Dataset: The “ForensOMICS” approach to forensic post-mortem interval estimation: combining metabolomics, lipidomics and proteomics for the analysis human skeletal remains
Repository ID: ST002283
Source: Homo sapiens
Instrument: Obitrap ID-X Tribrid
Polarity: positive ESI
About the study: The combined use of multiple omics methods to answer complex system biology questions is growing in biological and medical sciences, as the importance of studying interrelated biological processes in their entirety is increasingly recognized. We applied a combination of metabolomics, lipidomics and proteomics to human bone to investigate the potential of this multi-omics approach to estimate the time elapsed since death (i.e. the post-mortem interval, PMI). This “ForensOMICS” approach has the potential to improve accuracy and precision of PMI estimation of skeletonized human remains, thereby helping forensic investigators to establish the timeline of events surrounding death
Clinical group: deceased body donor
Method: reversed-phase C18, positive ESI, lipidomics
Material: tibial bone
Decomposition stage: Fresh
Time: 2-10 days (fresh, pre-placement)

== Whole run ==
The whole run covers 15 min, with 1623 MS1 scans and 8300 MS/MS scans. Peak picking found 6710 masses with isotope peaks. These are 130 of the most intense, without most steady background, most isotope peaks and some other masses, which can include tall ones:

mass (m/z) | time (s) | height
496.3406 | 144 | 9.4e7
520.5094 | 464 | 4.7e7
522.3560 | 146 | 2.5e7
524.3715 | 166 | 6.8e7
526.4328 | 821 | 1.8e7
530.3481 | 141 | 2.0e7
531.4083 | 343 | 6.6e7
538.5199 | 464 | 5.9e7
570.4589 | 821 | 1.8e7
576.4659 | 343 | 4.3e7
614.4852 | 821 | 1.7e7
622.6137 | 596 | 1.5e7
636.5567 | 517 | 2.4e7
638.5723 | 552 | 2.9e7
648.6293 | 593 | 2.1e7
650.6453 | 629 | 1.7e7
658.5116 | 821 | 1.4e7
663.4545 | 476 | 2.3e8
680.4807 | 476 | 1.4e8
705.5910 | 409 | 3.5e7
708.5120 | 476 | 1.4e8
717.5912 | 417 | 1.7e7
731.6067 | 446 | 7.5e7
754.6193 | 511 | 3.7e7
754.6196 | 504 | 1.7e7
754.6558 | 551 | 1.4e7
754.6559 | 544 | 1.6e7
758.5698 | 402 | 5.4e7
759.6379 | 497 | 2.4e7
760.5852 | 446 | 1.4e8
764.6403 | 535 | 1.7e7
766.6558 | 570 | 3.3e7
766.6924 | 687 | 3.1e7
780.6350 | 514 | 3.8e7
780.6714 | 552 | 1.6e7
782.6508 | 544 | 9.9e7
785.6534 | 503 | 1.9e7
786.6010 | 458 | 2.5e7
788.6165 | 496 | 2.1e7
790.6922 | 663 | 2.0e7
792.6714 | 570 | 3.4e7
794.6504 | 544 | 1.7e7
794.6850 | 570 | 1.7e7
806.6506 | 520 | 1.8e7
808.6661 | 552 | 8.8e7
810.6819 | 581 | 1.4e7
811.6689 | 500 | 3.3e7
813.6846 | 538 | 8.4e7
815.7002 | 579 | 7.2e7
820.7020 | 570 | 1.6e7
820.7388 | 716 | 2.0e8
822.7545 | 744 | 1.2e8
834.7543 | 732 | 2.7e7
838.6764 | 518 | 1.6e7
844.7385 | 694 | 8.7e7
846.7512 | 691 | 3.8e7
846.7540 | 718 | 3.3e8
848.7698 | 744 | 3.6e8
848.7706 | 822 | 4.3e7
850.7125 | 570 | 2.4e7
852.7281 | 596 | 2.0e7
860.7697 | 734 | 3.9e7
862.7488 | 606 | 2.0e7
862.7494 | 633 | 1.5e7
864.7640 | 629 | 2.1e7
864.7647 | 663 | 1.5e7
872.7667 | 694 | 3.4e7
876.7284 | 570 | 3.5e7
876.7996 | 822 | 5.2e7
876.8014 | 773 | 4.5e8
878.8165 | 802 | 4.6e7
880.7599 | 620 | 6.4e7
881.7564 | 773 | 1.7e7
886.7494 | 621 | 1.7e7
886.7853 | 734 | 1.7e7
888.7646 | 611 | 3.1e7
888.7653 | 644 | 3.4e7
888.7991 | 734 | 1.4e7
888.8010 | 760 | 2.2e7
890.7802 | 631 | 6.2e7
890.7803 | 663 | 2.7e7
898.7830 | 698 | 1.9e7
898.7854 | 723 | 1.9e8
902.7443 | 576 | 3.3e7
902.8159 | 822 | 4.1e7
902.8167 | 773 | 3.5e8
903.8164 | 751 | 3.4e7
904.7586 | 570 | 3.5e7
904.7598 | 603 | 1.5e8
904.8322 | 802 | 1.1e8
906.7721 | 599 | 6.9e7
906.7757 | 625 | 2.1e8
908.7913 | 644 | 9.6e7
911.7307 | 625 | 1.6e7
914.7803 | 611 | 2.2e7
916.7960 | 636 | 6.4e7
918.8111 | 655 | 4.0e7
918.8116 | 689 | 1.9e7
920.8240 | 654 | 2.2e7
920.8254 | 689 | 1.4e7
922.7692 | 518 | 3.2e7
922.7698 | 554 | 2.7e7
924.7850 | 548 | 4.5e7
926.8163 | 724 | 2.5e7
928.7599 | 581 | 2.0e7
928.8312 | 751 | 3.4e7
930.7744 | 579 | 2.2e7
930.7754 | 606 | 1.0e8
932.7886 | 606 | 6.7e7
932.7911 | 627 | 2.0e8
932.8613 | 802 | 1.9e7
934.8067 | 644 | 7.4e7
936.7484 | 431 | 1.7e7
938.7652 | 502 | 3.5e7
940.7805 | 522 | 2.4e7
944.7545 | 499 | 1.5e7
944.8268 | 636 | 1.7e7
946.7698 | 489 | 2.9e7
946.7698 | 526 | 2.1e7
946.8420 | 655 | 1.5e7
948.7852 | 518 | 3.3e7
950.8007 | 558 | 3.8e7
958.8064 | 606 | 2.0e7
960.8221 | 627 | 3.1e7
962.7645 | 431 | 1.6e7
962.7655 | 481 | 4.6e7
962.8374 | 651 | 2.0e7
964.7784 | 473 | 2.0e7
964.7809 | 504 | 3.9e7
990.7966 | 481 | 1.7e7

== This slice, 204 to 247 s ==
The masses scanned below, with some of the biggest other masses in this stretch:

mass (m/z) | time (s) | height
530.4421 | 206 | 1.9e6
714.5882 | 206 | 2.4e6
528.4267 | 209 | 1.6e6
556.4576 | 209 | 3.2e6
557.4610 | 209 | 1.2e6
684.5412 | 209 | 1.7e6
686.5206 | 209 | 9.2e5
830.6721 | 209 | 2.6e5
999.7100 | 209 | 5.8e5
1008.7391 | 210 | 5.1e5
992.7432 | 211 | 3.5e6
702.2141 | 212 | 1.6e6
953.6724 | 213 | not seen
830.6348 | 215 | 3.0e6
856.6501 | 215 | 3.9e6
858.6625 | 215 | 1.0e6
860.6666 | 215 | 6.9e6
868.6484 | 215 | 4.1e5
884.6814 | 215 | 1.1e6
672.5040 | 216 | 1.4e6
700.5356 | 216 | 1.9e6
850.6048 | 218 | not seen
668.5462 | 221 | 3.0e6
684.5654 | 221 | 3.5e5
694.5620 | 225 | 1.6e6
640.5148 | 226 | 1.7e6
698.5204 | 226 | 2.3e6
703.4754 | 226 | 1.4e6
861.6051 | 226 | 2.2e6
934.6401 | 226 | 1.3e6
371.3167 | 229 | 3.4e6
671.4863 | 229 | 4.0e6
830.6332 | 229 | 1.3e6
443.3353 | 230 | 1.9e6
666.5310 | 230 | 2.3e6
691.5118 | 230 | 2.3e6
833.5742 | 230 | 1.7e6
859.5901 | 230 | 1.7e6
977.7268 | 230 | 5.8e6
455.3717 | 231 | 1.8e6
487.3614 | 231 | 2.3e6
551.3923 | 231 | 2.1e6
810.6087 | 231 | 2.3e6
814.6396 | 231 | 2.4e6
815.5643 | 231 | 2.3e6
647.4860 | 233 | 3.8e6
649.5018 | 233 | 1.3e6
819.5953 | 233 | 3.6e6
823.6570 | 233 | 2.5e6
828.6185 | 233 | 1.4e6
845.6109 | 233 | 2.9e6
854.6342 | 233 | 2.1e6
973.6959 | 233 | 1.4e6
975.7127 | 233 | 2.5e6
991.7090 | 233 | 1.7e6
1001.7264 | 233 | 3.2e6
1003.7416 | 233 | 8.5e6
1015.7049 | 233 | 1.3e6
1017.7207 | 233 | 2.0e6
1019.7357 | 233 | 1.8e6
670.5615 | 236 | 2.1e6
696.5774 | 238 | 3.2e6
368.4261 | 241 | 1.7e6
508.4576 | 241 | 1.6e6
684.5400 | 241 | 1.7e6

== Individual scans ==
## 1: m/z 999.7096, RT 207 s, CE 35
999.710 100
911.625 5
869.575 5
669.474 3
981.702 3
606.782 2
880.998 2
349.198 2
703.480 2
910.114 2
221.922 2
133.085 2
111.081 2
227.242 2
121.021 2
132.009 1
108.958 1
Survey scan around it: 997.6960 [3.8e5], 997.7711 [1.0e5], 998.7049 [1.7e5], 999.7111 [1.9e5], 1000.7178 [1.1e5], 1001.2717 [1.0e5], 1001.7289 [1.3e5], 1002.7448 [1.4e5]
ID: Losses from the precursor: H2O to 981.702. Small ions: 111.081 C7H11O+. No formula scored well. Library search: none.

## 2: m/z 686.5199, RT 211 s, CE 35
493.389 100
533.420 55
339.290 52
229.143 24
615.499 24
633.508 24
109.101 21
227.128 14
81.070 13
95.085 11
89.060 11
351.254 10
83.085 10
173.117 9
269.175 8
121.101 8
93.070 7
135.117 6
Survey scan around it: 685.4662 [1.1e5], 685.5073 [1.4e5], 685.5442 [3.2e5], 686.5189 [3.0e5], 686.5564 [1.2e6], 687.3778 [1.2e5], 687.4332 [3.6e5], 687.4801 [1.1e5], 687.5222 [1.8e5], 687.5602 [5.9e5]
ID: Tentative composition C38H72NO9+. The spectrum may be mixed.
Annotated peaks: m/z 493.389 C30H53O5+ | m/z 351.254 C21H35O4+ | m/z 339.290 C21H39O3+ | m/z 269.175 C15H25O4+ | m/z 229.143 C12H21O4+ | m/z 227.128 C12H19O4+ | m/z 173.117 C9H17O3+ | m/z 135.117 C10H15+ | m/z 109.101 C8H13+ | m/z 95.085 C7H11+ | m/z 93.070 C7H9+ | m/z 83.085 C6H11+ | m/z 81.070 C6H9+

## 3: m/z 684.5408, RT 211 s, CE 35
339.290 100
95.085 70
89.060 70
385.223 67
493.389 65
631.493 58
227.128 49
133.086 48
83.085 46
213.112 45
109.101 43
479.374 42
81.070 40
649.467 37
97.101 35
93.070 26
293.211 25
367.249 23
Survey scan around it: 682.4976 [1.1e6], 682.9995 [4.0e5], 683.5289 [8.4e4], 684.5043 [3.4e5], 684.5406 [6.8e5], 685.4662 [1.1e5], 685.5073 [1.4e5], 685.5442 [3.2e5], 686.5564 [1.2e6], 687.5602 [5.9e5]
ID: Ranked ion formulas (unconfirmed): C39H74NO8+, score 0.86. If right, neutral C39H73NO8, [M+H]+. Under C39H74NO8+: assigned ions: 631.493 C39H67O6+, 493.389 C30H53O5+, 479.374 C29H51O5+, 385.223 C20H33O7+, 367.249 C21H35O5+, 339.290 C21H39O3+, 293.211 C18H29O3+, 227.128 C12H19O4+, 213.112 C11H17O4+, 109.101 C8H13+, 97.101 C7H13+, 95.085 C7H11+, 93.070 C7H9+, 83.085 C6H11+, 81.070 C6H9+. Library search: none.

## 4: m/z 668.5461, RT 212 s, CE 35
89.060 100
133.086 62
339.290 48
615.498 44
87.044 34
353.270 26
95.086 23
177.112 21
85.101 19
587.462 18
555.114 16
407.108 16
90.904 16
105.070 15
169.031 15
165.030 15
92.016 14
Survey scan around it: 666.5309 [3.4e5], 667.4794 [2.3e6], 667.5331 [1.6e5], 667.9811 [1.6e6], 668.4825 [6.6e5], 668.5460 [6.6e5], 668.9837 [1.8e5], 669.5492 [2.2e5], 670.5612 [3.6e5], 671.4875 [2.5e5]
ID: C39H74NO7+; most likely C39H70O7 as [M+NH4]+. No structure assigned. This scan alone may not settle the call. The spectrum may be mixed.
Annotated peaks: m/z 615.498 C39H67O5+ (2 H2O + NH3 lost) | m/z 353.270 C21H37O4+ | m/z 339.290 C21H39O3+ | m/z 105.070 C8H9+ | m/z 95.086 C7H11+ | m/z 87.044 C4H7O2+ | m/z 85.101 C6H13+

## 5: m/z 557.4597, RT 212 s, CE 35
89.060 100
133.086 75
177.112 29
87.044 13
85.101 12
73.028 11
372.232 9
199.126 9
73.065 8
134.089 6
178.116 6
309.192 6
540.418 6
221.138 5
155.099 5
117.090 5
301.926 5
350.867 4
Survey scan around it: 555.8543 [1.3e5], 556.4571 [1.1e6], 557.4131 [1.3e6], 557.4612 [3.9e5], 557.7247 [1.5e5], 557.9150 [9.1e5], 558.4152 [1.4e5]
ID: Small ions: 89.060 C4H9O2+, 87.044 C4H7O2+, 85.101 C6H13+, 73.065 C4H9O+, 73.028 C3H5O2+. No formula scored well. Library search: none. The spectrum may be mixed.

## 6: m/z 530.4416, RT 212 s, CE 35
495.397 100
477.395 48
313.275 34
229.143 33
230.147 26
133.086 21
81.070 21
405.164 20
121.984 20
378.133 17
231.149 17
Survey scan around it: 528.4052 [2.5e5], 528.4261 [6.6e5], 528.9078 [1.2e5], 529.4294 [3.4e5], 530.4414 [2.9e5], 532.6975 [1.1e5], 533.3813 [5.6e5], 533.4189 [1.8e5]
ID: Tentative composition C30H60NO6+.

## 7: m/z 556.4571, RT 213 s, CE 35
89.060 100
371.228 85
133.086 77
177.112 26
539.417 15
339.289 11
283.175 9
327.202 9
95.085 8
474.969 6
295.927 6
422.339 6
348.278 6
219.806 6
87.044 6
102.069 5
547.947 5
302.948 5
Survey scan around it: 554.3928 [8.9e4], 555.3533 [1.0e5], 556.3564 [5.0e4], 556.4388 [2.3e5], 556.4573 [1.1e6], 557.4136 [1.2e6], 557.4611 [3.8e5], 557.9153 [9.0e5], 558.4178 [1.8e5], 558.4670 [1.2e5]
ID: Small ions: 95.085 C7H11+, 89.060 C4H9O2+, 87.044 C4H7O2+. No formula scored well. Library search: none.

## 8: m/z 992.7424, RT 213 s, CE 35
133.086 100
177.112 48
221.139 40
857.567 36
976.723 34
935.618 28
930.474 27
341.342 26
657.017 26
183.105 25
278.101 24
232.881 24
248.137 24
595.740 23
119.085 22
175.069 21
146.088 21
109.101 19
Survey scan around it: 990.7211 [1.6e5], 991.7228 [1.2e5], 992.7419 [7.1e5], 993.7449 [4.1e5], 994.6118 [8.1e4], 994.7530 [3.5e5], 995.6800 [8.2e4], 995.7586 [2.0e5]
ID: Ion formula C50H106NO17+; adduct and structure open. This scan alone may not settle the call.
Annotated peaks: m/z 341.342 C22H45O2+ | m/z 278.101 C14H16NO5+ | m/z 221.139 C10H21O5+ | m/z 183.105 C13H13N+• | m/z 177.112 C8H17O4+ | m/z 119.085 C9H11+ | m/z 109.101 C8H13+

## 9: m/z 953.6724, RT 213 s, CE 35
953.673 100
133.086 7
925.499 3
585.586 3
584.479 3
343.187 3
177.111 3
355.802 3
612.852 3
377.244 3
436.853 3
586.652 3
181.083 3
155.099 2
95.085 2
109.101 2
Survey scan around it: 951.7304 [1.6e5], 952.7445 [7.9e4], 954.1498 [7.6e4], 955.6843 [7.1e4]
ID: Tentative composition C48H98NaO16+. This ion alone may not settle the call.

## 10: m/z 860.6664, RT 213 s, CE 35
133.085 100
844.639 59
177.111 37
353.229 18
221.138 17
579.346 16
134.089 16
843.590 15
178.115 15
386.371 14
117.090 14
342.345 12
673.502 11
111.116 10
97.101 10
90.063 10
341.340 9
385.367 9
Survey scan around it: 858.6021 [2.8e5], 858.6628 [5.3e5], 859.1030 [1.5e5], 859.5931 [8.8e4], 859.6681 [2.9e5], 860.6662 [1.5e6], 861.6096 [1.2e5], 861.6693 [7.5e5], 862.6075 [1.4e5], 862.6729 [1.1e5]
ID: Tentative composition C44H94NO14+.
Annotated peaks: m/z 844.639 C43H90NO14+ (CH4 lost) | m/z 385.367 C24H49O3+ | m/z 341.340 C22H45O2+ | m/z 221.138 C10H21O5+ | m/z 177.111 C8H17O4+ | m/z 117.090 C6H13O2+ | m/z 111.116 C8H15+ | m/z 97.101 C7H13+

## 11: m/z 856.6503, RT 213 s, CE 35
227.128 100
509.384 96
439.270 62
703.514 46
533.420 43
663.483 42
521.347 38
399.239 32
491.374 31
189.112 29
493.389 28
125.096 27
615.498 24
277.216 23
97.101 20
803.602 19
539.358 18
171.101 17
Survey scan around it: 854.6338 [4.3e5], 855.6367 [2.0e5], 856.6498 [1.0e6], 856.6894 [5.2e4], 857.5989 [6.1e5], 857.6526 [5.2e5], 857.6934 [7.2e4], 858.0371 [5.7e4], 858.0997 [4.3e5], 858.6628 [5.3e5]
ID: Tentative composition C48H90NO11+.
Annotated peaks: m/z 803.602 C48H83O9+ (2 H2O + NH3 lost) | m/z 539.358 C30H51O8+ | m/z 533.420 C33H57O5+ | m/z 509.384 C30H53O6+ | m/z 493.389 C30H53O5+ | m/z 491.374 C30H51O5+ | m/z 439.270 C24H39O7+ | m/z 399.239 C21H35O7+ | m/z 277.216 C18H29O2+ | m/z 227.128 C12H19O4+ | m/z 189.112 C9H17O4+ | m/z 171.101 C9H15O3+ | m/z 125.096 C8H13O+ | m/z 97.101 C7H13+

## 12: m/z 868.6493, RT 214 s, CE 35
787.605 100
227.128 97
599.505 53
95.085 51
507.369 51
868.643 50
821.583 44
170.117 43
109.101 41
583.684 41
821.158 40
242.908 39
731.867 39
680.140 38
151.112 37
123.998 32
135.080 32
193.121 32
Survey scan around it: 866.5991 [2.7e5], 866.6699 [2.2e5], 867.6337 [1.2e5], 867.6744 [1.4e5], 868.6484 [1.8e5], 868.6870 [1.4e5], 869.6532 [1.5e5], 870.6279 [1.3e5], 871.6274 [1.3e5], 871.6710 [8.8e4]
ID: Small ions: 170.117 C9H16NO2+, 151.112 C10H15O+, 109.101 C8H13+, 95.085 C7H11+. No formula scored well. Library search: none.

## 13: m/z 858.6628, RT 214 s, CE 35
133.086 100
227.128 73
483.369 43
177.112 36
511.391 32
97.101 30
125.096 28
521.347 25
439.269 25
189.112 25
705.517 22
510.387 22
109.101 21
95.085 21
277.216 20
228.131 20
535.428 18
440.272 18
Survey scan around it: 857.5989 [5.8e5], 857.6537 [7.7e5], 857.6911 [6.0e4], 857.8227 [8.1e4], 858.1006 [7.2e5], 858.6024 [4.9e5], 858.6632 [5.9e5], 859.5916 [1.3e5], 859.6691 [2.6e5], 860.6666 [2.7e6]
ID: Small ions: 109.101 C8H13+, 97.101 C7H13+, 95.085 C7H11+. No formula scored well. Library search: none. The spectrum may be mixed.

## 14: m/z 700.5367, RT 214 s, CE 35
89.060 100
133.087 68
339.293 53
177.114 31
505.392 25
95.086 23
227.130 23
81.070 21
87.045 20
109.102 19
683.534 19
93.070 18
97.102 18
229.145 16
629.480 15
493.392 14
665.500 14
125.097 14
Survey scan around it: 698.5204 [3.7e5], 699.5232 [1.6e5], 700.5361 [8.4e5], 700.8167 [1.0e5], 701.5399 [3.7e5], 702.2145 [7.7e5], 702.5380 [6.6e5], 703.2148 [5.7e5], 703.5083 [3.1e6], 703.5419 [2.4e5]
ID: Losses from the precursor: H2O + NH3 to 665.500. Small ions: 125.097 C8H13O+, 109.102 C8H13+, 97.102 C7H13+, 95.086 C7H11+, 93.070 C7H9+, 89.060 C4H9O2+, 87.045 C4H7O2+, 81.070 C6H9+. No formula scored well. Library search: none.

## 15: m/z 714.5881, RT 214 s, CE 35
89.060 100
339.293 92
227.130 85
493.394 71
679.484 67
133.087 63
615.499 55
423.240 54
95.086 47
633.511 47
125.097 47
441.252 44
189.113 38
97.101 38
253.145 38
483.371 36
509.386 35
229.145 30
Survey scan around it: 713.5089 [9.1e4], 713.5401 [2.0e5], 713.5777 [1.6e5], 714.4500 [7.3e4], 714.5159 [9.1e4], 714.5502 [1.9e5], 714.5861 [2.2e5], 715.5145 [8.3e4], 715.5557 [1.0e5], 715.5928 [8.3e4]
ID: Tentative composition C41H80NO8+. The spectrum may be mixed.

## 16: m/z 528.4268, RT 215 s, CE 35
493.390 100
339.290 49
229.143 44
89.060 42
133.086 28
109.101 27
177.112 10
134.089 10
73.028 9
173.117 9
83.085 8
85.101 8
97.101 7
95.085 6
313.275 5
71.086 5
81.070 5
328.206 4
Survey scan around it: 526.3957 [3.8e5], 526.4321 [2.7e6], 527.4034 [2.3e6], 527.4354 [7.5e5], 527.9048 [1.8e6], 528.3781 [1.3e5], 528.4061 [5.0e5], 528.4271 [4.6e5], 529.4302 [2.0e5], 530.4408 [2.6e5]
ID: C30H58NO6+; most likely C30H54O6 as [M+NH4]+. No structure assigned. Class: Glycerolipids. The spectrum may be mixed.
Annotated peaks: m/z 493.390 C30H53O5+ (H2O + NH3 lost) | m/z 339.290 C21H39O3+ | m/z 313.275 C19H37O3+ | m/z 229.143 C12H21O4+ | m/z 173.117 C9H17O3+ | m/z 109.101 C8H13+ | m/z 97.101 C7H13+ | m/z 95.085 C7H11+ | m/z 85.101 C6H13+ | m/z 83.085 C6H11+ | m/z 81.070 C6H9+ | m/z 73.028 C3H5O2+ | m/z 71.086 C5H11+

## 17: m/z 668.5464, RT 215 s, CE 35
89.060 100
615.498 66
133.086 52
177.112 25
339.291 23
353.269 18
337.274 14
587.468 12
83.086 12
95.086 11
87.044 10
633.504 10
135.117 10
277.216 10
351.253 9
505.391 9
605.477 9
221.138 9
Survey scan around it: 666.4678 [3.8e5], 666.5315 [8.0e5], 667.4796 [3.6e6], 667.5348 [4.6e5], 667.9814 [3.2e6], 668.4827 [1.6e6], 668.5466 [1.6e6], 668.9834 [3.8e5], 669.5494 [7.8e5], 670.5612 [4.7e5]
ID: C39H74NO7+; most likely C39H70O7 as [M+NH4]+. No structure assigned. The spectrum may be mixed.
Annotated peaks: m/z 615.498 C39H67O5+ (2 H2O + NH3 lost) | m/z 605.477 C37H65O6+ | m/z 587.468 C37H63O5+ | m/z 353.269 C21H37O4+ | m/z 351.253 C21H35O4+ | m/z 339.291 C21H39O3+ | m/z 337.274 C21H37O3+ | m/z 277.216 C18H29O2+ | m/z 135.117 C10H15+ | m/z 95.086 C7H11+ | m/z 87.044 C4H7O2+ | m/z 83.086 C6H11+

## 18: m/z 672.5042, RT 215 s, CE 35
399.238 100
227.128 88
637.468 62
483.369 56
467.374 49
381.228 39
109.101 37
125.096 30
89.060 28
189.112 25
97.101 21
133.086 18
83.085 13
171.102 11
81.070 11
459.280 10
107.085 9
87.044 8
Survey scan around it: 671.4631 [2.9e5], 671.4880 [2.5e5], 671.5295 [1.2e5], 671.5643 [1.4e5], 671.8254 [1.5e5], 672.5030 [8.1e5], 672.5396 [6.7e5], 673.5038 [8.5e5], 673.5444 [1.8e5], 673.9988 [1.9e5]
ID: Losses from the precursor: H2O + NH3 to 637.468. Small ions: 171.102 C9H15O3+, 109.101 C8H13+, 107.085 C8H11+, 97.101 C7H13+, 89.060 C4H9O2+, 87.044 C4H7O2+, 83.085 C6H11+, 81.070 C6H9+. No formula scored well. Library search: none.

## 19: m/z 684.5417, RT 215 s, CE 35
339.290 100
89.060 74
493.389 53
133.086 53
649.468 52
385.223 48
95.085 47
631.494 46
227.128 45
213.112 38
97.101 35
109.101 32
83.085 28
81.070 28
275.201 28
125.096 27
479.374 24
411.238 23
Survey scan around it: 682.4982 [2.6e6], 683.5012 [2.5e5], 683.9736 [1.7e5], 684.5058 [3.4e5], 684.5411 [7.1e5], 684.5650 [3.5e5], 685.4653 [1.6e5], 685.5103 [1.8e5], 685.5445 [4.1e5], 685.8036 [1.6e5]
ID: Tentative composition C39H74NO8+. The spectrum may be mixed.
Annotated peaks: m/z 631.494 C39H67O6+ (2 H2O + NH3 lost) | m/z 493.389 C30H53O5+ | m/z 479.374 C29H51O5+ | m/z 385.223 C20H33O7+ | m/z 339.290 C21H39O3+ | m/z 275.201 C18H27O2+ | m/z 227.128 C12H19O4+ | m/z 213.112 C11H17O4+ | m/z 125.096 C8H13O+ | m/z 109.101 C8H13+ | m/z 97.101 C7H13+ | m/z 95.085 C7H11+ | m/z 83.085 C6H11+ | m/z 81.070 C6H9+

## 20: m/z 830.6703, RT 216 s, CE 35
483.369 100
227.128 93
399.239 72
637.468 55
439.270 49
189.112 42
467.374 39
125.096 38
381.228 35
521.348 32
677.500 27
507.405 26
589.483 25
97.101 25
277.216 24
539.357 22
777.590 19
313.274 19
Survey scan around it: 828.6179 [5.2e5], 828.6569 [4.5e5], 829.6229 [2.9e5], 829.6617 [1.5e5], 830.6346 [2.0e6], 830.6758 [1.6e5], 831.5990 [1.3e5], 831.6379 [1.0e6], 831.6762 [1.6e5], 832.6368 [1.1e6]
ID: Small ions: 125.096 C8H13O+, 97.101 C7H13+. No formula scored well. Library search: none. The spectrum may be mixed.

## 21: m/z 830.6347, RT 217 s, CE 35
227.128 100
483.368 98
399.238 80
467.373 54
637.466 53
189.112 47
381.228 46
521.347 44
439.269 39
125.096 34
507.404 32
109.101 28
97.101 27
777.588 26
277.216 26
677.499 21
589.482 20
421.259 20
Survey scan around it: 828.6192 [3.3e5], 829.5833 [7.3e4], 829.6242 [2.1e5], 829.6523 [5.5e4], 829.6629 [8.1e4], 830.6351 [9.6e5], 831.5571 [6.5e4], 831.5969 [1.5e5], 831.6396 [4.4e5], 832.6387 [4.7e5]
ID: Tentative composition C46H88NO11+.
Annotated peaks: m/z 777.588 C46H81O9+ (2 H2O + NH3 lost) | m/z 507.404 C31H55O5+ | m/z 483.368 C28H51O6+ | m/z 467.373 C28H51O5+ | m/z 439.269 C24H39O7+ | m/z 421.259 C24H37O6+ | m/z 399.238 C21H35O7+ | m/z 381.228 C21H33O6+ | m/z 277.216 C18H29O2+ | m/z 227.128 C12H19O4+ | m/z 189.112 C9H17O4+ | m/z 125.096 C8H13O+ | m/z 109.101 C8H13+ | m/z 97.101 C7H13+

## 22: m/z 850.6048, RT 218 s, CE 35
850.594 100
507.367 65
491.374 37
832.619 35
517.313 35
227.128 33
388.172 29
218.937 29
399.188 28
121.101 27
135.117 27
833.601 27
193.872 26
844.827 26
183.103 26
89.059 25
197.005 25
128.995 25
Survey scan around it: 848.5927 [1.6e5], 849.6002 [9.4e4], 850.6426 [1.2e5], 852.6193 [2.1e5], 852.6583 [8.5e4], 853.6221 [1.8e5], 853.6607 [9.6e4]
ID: Small ions: 135.117 C10H15+, 89.059 C4H9O2+. No formula scored well. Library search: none.

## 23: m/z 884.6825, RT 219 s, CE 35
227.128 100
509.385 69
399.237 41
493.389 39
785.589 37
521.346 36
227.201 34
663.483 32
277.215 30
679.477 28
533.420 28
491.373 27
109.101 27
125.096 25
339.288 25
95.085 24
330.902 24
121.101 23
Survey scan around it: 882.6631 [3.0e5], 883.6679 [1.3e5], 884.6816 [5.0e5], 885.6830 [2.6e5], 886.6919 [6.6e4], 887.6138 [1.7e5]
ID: Small ions: 125.096 C8H13O+, 109.101 C8H13+, 95.085 C7H11+. No formula scored well. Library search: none.

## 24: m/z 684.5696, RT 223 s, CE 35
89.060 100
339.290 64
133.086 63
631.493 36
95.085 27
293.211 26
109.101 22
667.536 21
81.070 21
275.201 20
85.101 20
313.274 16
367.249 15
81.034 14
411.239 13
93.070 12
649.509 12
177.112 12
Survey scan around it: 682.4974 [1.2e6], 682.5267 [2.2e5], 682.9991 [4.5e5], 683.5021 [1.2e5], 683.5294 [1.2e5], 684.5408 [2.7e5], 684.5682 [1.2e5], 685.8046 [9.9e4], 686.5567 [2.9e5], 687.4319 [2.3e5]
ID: Small ions: 109.101 C8H13+, 95.085 C7H11+, 93.070 C7H9+, 89.060 C4H9O2+, 85.101 C6H13+, 81.070 C6H9+, 81.034 C5H5O+. No formula scored well. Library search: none. The spectrum may be mixed.

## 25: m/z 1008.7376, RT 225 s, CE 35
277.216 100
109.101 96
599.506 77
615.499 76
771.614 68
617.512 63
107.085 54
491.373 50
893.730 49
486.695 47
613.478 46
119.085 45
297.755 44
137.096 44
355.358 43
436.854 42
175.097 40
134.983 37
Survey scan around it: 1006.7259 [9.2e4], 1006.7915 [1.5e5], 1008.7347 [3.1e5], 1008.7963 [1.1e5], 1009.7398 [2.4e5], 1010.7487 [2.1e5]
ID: Small ions: 137.096 C9H13O+, 119.085 C9H11+, 109.101 C8H13+, 107.085 C8H11+. No formula scored well. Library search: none.

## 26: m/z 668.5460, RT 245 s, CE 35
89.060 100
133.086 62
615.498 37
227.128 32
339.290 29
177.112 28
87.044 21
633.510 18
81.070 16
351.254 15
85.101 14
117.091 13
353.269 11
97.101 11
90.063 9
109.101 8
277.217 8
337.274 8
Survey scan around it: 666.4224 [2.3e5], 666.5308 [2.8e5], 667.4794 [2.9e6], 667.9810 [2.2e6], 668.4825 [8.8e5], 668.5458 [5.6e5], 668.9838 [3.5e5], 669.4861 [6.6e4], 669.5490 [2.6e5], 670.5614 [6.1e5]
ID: C39H74NO7+; most likely C39H70O7 as [M+NH4]+. No structure assigned. The spectrum may be mixed.
Annotated peaks: m/z 633.510 C39H69O6+ (H2O + NH3 lost) | m/z 615.498 C39H67O5+ (2 H2O + NH3 lost) | m/z 353.269 C21H37O4+ | m/z 351.254 C21H35O4+ | m/z 339.290 C21H39O3+ | m/z 337.274 C21H37O3+ | m/z 277.217 C18H29O2+ | m/z 227.128 C12H19O4+ | m/z 117.091 C6H13O2+ | m/z 109.101 C8H13+ | m/z 97.101 C7H13+ | m/z 87.044 C4H7O2+ | m/z 85.101 C6H13+ | m/z 81.070 C6H9+

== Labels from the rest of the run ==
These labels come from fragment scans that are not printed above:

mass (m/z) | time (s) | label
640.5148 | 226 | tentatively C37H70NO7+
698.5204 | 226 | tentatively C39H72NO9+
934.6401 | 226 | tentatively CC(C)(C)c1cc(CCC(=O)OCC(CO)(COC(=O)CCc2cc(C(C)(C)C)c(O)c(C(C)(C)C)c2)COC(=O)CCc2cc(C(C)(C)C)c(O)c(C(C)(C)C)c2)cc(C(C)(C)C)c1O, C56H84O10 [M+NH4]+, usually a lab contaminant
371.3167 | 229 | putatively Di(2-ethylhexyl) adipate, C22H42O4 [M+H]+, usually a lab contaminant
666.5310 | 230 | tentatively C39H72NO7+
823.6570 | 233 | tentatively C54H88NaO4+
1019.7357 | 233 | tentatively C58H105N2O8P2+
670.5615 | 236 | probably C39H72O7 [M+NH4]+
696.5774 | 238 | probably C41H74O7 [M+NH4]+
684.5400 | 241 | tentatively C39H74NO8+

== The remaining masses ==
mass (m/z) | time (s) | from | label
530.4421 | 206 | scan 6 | tentatively C30H60NO6+
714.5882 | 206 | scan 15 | tentatively C41H80NO8+ (the spectrum may be mixed)
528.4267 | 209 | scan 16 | probably C30H54O6 [M+NH4]+ (the spectrum may be mixed)
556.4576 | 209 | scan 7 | unknown
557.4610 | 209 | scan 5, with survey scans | probably an isotope peak of 556.4576
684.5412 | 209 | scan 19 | tentatively C39H74NO8+ (the spectrum may be mixed)
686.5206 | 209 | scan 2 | tentatively C38H72NO9+ (the spectrum may be mixed)
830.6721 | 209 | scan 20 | unknown
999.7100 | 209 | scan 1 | unknown
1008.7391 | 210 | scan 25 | unknown
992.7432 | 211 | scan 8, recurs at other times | probably C50H106NO17+ (perhaps background, or a peak's tail)
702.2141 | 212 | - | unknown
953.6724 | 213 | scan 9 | tentatively C48H98NaO16+ (not in the survey scan, so doubtful)
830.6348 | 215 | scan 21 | tentatively C46H88NO11+
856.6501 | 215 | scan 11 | tentatively C48H90NO11+
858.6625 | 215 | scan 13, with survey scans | probably an isotope peak of 856.6501
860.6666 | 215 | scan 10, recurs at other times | tentatively C44H94NO14+ (perhaps background, or a peak's tail)
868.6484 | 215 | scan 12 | unknown
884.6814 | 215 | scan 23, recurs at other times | unknown (perhaps background, or a peak's tail)
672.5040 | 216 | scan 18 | unknown
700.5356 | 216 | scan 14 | unknown
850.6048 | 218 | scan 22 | unknown
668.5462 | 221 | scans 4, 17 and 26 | probably C39H70O7 [M+NH4]+ (the spectrum may be mixed)
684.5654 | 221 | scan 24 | unknown
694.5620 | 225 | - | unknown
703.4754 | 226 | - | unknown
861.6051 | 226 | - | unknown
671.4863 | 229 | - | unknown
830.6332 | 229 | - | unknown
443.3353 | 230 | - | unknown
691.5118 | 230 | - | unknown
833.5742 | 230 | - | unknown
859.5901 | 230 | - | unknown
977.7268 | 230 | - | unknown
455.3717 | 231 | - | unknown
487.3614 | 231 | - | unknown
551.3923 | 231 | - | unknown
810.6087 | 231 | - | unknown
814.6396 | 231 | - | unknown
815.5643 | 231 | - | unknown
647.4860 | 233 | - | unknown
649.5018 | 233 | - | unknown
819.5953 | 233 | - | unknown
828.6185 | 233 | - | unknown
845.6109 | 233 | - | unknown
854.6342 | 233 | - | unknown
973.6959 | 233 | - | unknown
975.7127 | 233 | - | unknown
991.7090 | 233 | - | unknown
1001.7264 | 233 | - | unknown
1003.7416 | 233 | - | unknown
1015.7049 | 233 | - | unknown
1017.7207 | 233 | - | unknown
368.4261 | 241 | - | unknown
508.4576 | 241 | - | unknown